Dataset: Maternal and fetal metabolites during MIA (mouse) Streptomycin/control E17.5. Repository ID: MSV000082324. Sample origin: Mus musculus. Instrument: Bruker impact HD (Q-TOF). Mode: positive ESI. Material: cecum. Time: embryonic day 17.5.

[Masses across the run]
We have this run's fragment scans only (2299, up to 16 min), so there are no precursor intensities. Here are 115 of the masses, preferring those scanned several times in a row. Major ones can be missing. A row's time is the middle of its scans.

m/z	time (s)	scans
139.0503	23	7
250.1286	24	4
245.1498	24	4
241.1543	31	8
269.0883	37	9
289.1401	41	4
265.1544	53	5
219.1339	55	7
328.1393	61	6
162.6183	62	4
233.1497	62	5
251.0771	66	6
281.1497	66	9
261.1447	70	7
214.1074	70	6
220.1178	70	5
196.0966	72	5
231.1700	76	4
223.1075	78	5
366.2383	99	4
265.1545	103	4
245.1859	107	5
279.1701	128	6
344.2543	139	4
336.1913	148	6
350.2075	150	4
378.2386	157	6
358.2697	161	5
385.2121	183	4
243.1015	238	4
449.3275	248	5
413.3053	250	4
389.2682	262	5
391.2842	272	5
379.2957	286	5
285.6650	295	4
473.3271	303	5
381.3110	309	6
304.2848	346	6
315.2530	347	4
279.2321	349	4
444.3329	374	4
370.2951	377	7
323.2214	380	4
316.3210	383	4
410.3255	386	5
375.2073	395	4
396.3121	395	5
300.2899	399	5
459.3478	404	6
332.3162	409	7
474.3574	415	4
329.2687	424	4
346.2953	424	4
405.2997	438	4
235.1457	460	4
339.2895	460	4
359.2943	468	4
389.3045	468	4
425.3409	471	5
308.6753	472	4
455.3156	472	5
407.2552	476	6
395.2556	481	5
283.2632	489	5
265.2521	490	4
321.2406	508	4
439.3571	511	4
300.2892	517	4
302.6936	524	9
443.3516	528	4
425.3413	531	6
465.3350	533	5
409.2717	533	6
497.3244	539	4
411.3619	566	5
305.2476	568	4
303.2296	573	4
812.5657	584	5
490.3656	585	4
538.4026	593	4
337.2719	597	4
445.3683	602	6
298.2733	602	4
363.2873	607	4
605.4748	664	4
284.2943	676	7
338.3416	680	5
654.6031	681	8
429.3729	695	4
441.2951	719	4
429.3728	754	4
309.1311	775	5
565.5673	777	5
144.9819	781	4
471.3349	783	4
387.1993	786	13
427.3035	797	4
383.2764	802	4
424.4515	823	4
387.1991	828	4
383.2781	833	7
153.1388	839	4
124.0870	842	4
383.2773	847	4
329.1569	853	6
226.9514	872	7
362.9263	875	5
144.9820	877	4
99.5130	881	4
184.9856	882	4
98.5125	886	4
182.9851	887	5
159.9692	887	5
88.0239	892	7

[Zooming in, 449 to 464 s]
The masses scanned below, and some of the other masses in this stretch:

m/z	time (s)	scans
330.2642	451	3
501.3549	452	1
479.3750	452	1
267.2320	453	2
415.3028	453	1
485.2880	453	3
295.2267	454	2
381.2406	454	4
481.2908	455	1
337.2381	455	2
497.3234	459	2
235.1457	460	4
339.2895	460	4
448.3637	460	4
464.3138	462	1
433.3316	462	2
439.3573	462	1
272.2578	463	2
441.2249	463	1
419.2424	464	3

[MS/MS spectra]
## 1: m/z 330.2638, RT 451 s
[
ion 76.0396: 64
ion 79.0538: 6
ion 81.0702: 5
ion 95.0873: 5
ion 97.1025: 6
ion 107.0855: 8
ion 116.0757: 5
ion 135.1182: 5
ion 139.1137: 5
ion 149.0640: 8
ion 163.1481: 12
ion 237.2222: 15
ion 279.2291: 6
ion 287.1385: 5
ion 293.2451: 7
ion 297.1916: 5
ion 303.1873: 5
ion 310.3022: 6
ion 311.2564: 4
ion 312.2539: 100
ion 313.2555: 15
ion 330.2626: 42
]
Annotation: [M+H]+ of C18H35NO4; a weak lead is 3-hydroxyhexadecanoyl glycine, CCCCCCCCCCCCCC(O)CC(=O)NCC(=O)O or something close to it. (p = 0.58).
Possible structures for C18H35NO4 [M+H]+ (probability): 3-hydroxyhexadecanoyl glycine, CCCCCCCCCCCCCC(O)CC(=O)NCC(=O)O: 20% | something else: 80%
Peak assignments: 330.2626 C18H36NO4+ precursor | 312.2539 C18H34NO3+ (H2O lost) | 237.2222 C16H29O+ (C2H7NO3 lost) | 163.1481 C12H19+ | 135.1182 C10H15+ | 107.0855 C8H11+ | 97.1025 C7H13+ | 81.0702 C6H9+ | 79.0538 C6H7+ | 76.0396 C2H6NO2+

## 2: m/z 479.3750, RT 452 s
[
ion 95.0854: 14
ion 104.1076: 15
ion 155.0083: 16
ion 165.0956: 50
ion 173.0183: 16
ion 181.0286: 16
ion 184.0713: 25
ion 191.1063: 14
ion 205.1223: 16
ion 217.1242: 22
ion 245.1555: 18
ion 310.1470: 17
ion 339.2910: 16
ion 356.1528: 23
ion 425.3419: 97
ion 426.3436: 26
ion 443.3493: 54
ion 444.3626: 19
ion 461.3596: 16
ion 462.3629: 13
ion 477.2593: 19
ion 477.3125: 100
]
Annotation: Ion formula probably C29H51O5+.

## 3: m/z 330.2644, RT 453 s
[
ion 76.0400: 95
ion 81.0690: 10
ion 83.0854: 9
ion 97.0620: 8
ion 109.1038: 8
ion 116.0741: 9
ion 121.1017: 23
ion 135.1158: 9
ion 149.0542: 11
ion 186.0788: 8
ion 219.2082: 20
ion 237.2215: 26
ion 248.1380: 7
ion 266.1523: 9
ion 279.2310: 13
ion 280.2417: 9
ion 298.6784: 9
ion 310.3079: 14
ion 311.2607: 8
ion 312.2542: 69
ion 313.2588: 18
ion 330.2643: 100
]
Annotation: [M+H]+ of C18H35NO4. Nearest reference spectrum 3-hydroxyhexadecanoyl glycine, CCCCCCCCCCCCCC(O)CC(=O)NCC(=O)O; the fit is partial, so an isomer is as likely. Chain, branch and double-bond positions are not determined. (Organic acids and derivatives / Carboxylic acids and derivatives).
Peak assignments: 330.2643 C18H36NO4+ precursor | 312.2542 C18H34NO3+ (H2O lost) | 237.2215 C16H29O+ (C2H7NO3 lost) | 135.1158 C10H15+ | 121.1017 C9H13+ | 83.0854 C6H11+ | 81.0690 C6H9+ | 76.0400 C2H6NO2+

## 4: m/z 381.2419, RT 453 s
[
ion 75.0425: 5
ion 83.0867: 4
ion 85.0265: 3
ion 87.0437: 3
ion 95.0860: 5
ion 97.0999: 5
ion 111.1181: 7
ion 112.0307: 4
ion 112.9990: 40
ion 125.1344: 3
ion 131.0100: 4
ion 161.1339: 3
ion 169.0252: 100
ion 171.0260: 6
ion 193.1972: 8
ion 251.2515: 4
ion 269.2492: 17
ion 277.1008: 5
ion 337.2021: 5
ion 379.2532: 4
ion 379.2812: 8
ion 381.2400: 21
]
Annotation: Low-mass fragments fit 111.1181 C8H15+, 97.0999 C7H13+, 95.0860 C7H11+. No formula scored well. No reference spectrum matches.

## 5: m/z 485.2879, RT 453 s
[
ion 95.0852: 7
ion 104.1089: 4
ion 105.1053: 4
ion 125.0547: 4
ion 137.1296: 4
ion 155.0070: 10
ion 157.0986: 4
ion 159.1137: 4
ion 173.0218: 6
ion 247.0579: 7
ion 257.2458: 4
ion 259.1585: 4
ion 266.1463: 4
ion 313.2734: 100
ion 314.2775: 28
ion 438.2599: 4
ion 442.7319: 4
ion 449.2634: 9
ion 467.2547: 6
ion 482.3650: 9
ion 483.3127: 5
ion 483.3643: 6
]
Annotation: Probably LPG 16:0, C22H45O9P, as [M+H]+. A better scan would help confirm this. (p = 0.70).
Peak assignments: 449.2634 C22H42O7P+ (2 H2O lost) | 313.2734 C19H37O3+ (C3H9O6P lost) | 257.2458 C16H33O2+ | 247.0579 C6H16O8P+ | 173.0218 C3H10O6P+ | 95.0852 C7H11+

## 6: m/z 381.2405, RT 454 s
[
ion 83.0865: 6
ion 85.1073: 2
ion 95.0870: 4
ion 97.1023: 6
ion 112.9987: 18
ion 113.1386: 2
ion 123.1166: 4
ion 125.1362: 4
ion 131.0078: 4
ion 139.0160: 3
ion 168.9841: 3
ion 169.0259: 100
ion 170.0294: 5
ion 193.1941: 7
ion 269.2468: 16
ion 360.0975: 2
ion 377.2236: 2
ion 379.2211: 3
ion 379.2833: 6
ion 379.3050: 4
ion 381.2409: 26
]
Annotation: Ion formula probably C20H38KO4+. Another ion of the same compound would help confirm this. (p = 0.63).
Peak assignments: 381.2409 C20H38KO4+ precursor | 269.2468 C17H33O2+ (C3H5KO2 lost) | 193.1941 C14H25+ (C6H13KO4 lost) | 169.0259 C6H10KO3+ | 112.9987 C3H6KO2+ | 97.1023 C7H13+ | 83.0865 C6H11+

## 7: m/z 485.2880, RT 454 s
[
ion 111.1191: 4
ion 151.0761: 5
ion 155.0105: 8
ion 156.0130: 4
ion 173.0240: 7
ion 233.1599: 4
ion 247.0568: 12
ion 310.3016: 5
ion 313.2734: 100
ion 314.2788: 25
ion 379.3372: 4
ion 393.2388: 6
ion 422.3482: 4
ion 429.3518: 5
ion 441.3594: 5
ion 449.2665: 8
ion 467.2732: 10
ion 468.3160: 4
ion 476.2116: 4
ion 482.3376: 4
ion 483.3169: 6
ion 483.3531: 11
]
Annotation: Probably LPG 16:0, C22H45O9P, as [M+H]+. (p = 0.75).
Peak assignments: 467.2732 C22H44O8P+ (H2O lost) | 449.2665 C22H42O7P+ (2 H2O lost) | 393.2388 C19H38O6P+ (C3H8O3 lost) | 313.2734 C19H37O3+ (C3H9O6P lost) | 247.0568 C6H16O8P+ | 155.0105 C3H8O5P+ | 151.0761 C9H11O2+

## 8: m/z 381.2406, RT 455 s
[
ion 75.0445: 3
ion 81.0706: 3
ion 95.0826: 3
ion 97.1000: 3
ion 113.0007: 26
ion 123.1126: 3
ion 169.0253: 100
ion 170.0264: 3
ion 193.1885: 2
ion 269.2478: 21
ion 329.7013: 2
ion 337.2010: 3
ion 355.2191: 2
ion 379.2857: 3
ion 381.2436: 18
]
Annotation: Candidate ion formulas, none certain: C23H34NaO3+ 0.12. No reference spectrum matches.

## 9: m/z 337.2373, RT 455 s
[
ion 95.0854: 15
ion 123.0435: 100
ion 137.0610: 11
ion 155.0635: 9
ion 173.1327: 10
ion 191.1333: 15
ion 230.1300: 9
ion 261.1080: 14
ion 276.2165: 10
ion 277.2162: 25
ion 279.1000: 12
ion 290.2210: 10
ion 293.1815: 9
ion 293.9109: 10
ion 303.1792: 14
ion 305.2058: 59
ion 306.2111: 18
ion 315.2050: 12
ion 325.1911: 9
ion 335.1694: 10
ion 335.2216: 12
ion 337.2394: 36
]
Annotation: Likely formula C20H32O4 ([M+H]+, ion C20H33O4+).

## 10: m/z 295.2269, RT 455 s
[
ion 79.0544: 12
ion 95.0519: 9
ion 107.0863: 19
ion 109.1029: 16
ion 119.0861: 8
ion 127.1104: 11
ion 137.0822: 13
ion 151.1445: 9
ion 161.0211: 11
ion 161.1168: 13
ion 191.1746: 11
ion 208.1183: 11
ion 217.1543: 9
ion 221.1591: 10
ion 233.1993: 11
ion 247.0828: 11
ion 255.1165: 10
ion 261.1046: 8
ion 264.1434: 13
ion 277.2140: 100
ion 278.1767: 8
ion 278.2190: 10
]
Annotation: The ion is C18H31O3+. (p = 0.99).
Peak assignments: 277.2140 C18H29O2+ (H2O lost) | 161.1168 C8H17O3+ (C10H14 lost) | 119.0861 C9H11+ (C9H20O3 lost) | 107.0863 C8H11+ (C10H20O3 lost) | 79.0544 C6H7+

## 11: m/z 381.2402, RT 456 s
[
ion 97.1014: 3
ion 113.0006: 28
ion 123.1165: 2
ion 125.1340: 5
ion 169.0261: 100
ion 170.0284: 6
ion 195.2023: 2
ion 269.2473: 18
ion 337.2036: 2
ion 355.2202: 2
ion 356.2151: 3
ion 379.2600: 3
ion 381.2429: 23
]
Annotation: Candidate ion formulas, none certain: C18H38O6P+ 0.87; C23H34NaO3+ 0.11. If right, neutral C18H37O6P, [M+H]+. Under C18H38O6P+: peaks explained: 269.2473 C17H33O2+, 169.0261 C4H10O5P+, 113.0006 CH6O4P+. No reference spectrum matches.

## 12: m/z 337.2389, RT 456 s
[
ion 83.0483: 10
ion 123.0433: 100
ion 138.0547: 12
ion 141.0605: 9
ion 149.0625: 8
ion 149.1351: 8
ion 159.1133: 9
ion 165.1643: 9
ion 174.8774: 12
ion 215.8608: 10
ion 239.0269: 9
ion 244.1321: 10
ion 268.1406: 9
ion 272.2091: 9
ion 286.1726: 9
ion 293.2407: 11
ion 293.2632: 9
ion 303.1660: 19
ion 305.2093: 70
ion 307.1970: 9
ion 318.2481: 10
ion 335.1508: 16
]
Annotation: Ion formula probably C20H33O4+. (p = 0.84).
Peak assignments: 305.2093 C19H29O3+ (CH4O lost) | 165.1643 C12H21+ (C8H12O4 lost) | 123.0433 C7H7O2+ | 83.0483 C5H7O+

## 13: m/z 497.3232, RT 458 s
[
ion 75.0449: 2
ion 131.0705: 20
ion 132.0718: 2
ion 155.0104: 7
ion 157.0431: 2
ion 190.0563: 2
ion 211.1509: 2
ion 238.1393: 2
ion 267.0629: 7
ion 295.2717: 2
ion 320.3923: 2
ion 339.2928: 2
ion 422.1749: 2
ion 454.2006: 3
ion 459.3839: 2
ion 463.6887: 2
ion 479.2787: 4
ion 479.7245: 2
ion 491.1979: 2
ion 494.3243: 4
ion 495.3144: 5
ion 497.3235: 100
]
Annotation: Low-mass fragments fit 75.0449 C3H7O2+. No formula scored well. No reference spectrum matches.

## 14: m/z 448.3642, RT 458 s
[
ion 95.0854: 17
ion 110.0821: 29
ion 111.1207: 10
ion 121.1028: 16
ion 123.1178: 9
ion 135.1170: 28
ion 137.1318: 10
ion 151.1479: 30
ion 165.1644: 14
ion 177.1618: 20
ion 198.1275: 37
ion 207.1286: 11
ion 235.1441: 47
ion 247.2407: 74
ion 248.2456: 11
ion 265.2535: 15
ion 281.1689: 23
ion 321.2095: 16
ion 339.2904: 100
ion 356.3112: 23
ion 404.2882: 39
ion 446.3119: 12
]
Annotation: Ion formula probably C24H50NO6+.

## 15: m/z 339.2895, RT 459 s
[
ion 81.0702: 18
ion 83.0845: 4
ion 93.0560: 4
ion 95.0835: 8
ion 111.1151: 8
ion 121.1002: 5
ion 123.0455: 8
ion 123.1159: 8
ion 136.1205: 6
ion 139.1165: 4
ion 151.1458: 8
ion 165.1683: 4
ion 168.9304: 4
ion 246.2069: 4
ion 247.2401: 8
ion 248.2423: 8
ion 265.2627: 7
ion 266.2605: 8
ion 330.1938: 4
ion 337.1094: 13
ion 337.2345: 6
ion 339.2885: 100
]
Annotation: Ion formula probably C21H39O3+. Possibly formed in the source.

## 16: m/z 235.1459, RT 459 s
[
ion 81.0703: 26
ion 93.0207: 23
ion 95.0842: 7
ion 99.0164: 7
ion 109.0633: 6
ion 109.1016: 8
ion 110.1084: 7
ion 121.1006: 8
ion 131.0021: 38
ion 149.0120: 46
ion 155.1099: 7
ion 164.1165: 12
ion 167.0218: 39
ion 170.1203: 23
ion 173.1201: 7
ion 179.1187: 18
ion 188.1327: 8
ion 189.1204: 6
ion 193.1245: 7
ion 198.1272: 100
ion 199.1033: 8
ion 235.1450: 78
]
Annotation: Low-mass fragments fit 109.1016 C8H13+, 81.0703 C6H9+. No formula scored well. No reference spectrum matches.

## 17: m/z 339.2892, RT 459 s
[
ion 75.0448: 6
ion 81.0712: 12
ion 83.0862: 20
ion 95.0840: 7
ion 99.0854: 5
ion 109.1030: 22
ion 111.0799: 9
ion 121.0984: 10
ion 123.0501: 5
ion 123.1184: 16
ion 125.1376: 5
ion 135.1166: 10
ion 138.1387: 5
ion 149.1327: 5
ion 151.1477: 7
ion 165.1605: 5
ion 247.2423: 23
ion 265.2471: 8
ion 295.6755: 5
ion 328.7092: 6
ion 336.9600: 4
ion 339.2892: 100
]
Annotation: The ion is C21H39O3+. Possibly formed in the source.

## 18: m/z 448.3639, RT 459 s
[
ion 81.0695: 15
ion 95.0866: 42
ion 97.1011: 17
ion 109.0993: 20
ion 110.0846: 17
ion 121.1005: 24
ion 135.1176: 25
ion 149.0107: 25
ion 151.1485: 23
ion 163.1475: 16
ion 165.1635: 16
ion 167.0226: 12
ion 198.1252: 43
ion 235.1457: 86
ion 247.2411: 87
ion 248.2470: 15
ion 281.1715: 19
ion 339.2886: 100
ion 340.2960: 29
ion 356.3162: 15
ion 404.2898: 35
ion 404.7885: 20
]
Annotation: Likely formula C24H46O6 ([M+NH4]+, ion C24H50NO6+). (p = 0.89). Likely class: Glycerolipids.
Possible structures for C24H46O6 [M+NH4]+ (probability): Diglyceryl monooleate, CCCCCCCCC=CCCCCCCCC(=O)OCC(O)COCC(O)CO: 18% | CCCCCCCCC=CCCCCCCCC(=O)OC(CO)COCC(O)CO: 9% | something else: 73%
Peak assignments: 356.3162 C21H42NO3+ (C3H8O3 lost) | 339.2886 C21H39O3+ | 165.1635 C12H21+ | 163.1475 C12H19+ | 151.1485 C11H19+ | 135.1176 C10H15+ | 121.1005 C9H13+ | 97.1011 C7H13+ | 95.0866 C7H11+ | 81.0695 C6H9+

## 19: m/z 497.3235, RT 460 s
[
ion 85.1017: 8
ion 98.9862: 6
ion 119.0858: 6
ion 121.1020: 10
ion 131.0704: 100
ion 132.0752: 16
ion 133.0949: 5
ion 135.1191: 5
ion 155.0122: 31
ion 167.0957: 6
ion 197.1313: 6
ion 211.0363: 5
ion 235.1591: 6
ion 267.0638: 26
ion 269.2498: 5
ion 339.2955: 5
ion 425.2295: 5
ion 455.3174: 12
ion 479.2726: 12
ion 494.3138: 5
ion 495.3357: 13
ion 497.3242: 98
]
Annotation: Low-mass fragments fit 121.1020 C9H13+, 119.0858 C9H11+, 85.1017 C6H13+. No formula scored well. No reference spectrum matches.

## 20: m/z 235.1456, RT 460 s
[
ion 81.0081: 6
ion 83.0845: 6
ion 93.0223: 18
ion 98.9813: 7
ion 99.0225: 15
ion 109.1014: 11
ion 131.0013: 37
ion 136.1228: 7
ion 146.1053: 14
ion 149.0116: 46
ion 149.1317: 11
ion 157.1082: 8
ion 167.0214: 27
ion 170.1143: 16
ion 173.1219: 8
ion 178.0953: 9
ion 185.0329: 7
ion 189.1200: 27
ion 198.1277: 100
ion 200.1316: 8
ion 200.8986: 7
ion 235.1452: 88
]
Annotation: Low-mass fragments fit 109.1014 C8H13+, 83.0845 C6H11+. No formula scored well. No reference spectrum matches.

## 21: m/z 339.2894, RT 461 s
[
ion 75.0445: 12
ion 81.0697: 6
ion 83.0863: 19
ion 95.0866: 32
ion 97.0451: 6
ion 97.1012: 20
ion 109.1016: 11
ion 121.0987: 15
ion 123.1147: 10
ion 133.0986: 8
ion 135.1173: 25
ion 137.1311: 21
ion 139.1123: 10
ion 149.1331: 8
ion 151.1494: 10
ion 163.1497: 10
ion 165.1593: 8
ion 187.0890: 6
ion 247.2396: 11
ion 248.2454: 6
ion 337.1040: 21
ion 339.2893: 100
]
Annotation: The ion is C21H39O3+. Possibly formed in the source.

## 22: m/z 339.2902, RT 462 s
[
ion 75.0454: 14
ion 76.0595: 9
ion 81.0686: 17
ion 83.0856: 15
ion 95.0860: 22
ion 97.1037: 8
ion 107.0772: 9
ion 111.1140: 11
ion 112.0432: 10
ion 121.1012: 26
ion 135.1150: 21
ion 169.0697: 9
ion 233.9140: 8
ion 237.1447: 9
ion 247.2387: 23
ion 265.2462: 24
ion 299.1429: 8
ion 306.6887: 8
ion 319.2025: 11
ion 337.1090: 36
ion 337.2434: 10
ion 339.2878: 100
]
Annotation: The ion is C21H39O3+. Possibly formed in the source.

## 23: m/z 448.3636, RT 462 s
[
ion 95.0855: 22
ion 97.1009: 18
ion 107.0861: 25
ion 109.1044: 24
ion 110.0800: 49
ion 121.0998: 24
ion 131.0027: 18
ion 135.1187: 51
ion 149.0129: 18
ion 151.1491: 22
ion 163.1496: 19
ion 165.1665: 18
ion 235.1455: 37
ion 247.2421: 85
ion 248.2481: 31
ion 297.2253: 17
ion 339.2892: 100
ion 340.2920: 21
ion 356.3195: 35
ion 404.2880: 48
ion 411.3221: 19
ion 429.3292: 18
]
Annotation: Likely formula C24H46O6 ([M+NH4]+, ion C24H50NO6+). Much of the strong signal is not assigned to this ion.

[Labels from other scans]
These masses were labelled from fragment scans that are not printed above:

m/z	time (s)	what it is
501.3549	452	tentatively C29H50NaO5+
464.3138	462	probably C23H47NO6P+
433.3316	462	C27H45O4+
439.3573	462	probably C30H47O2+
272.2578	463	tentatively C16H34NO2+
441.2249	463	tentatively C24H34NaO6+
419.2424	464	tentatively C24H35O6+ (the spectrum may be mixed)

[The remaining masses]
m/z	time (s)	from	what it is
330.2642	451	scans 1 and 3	tentatively 3-hydroxyhexadecanoyl glycine or an isomer, C18H35NO4 [M+H]+
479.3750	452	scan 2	tentatively C29H51O5+
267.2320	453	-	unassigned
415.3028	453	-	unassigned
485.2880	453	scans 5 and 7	likely LPG 16:0, C22H45O9P [M+H]+
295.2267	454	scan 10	C18H31O3+
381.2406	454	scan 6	tentatively C20H38KO4+
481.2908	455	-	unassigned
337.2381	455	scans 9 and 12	probably C20H32O4 [M+H]+
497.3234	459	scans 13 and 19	unassigned
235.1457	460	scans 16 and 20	unassigned
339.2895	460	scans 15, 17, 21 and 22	tentatively C21H39O3+
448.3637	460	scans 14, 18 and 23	probably C24H46O6 [M+NH4]+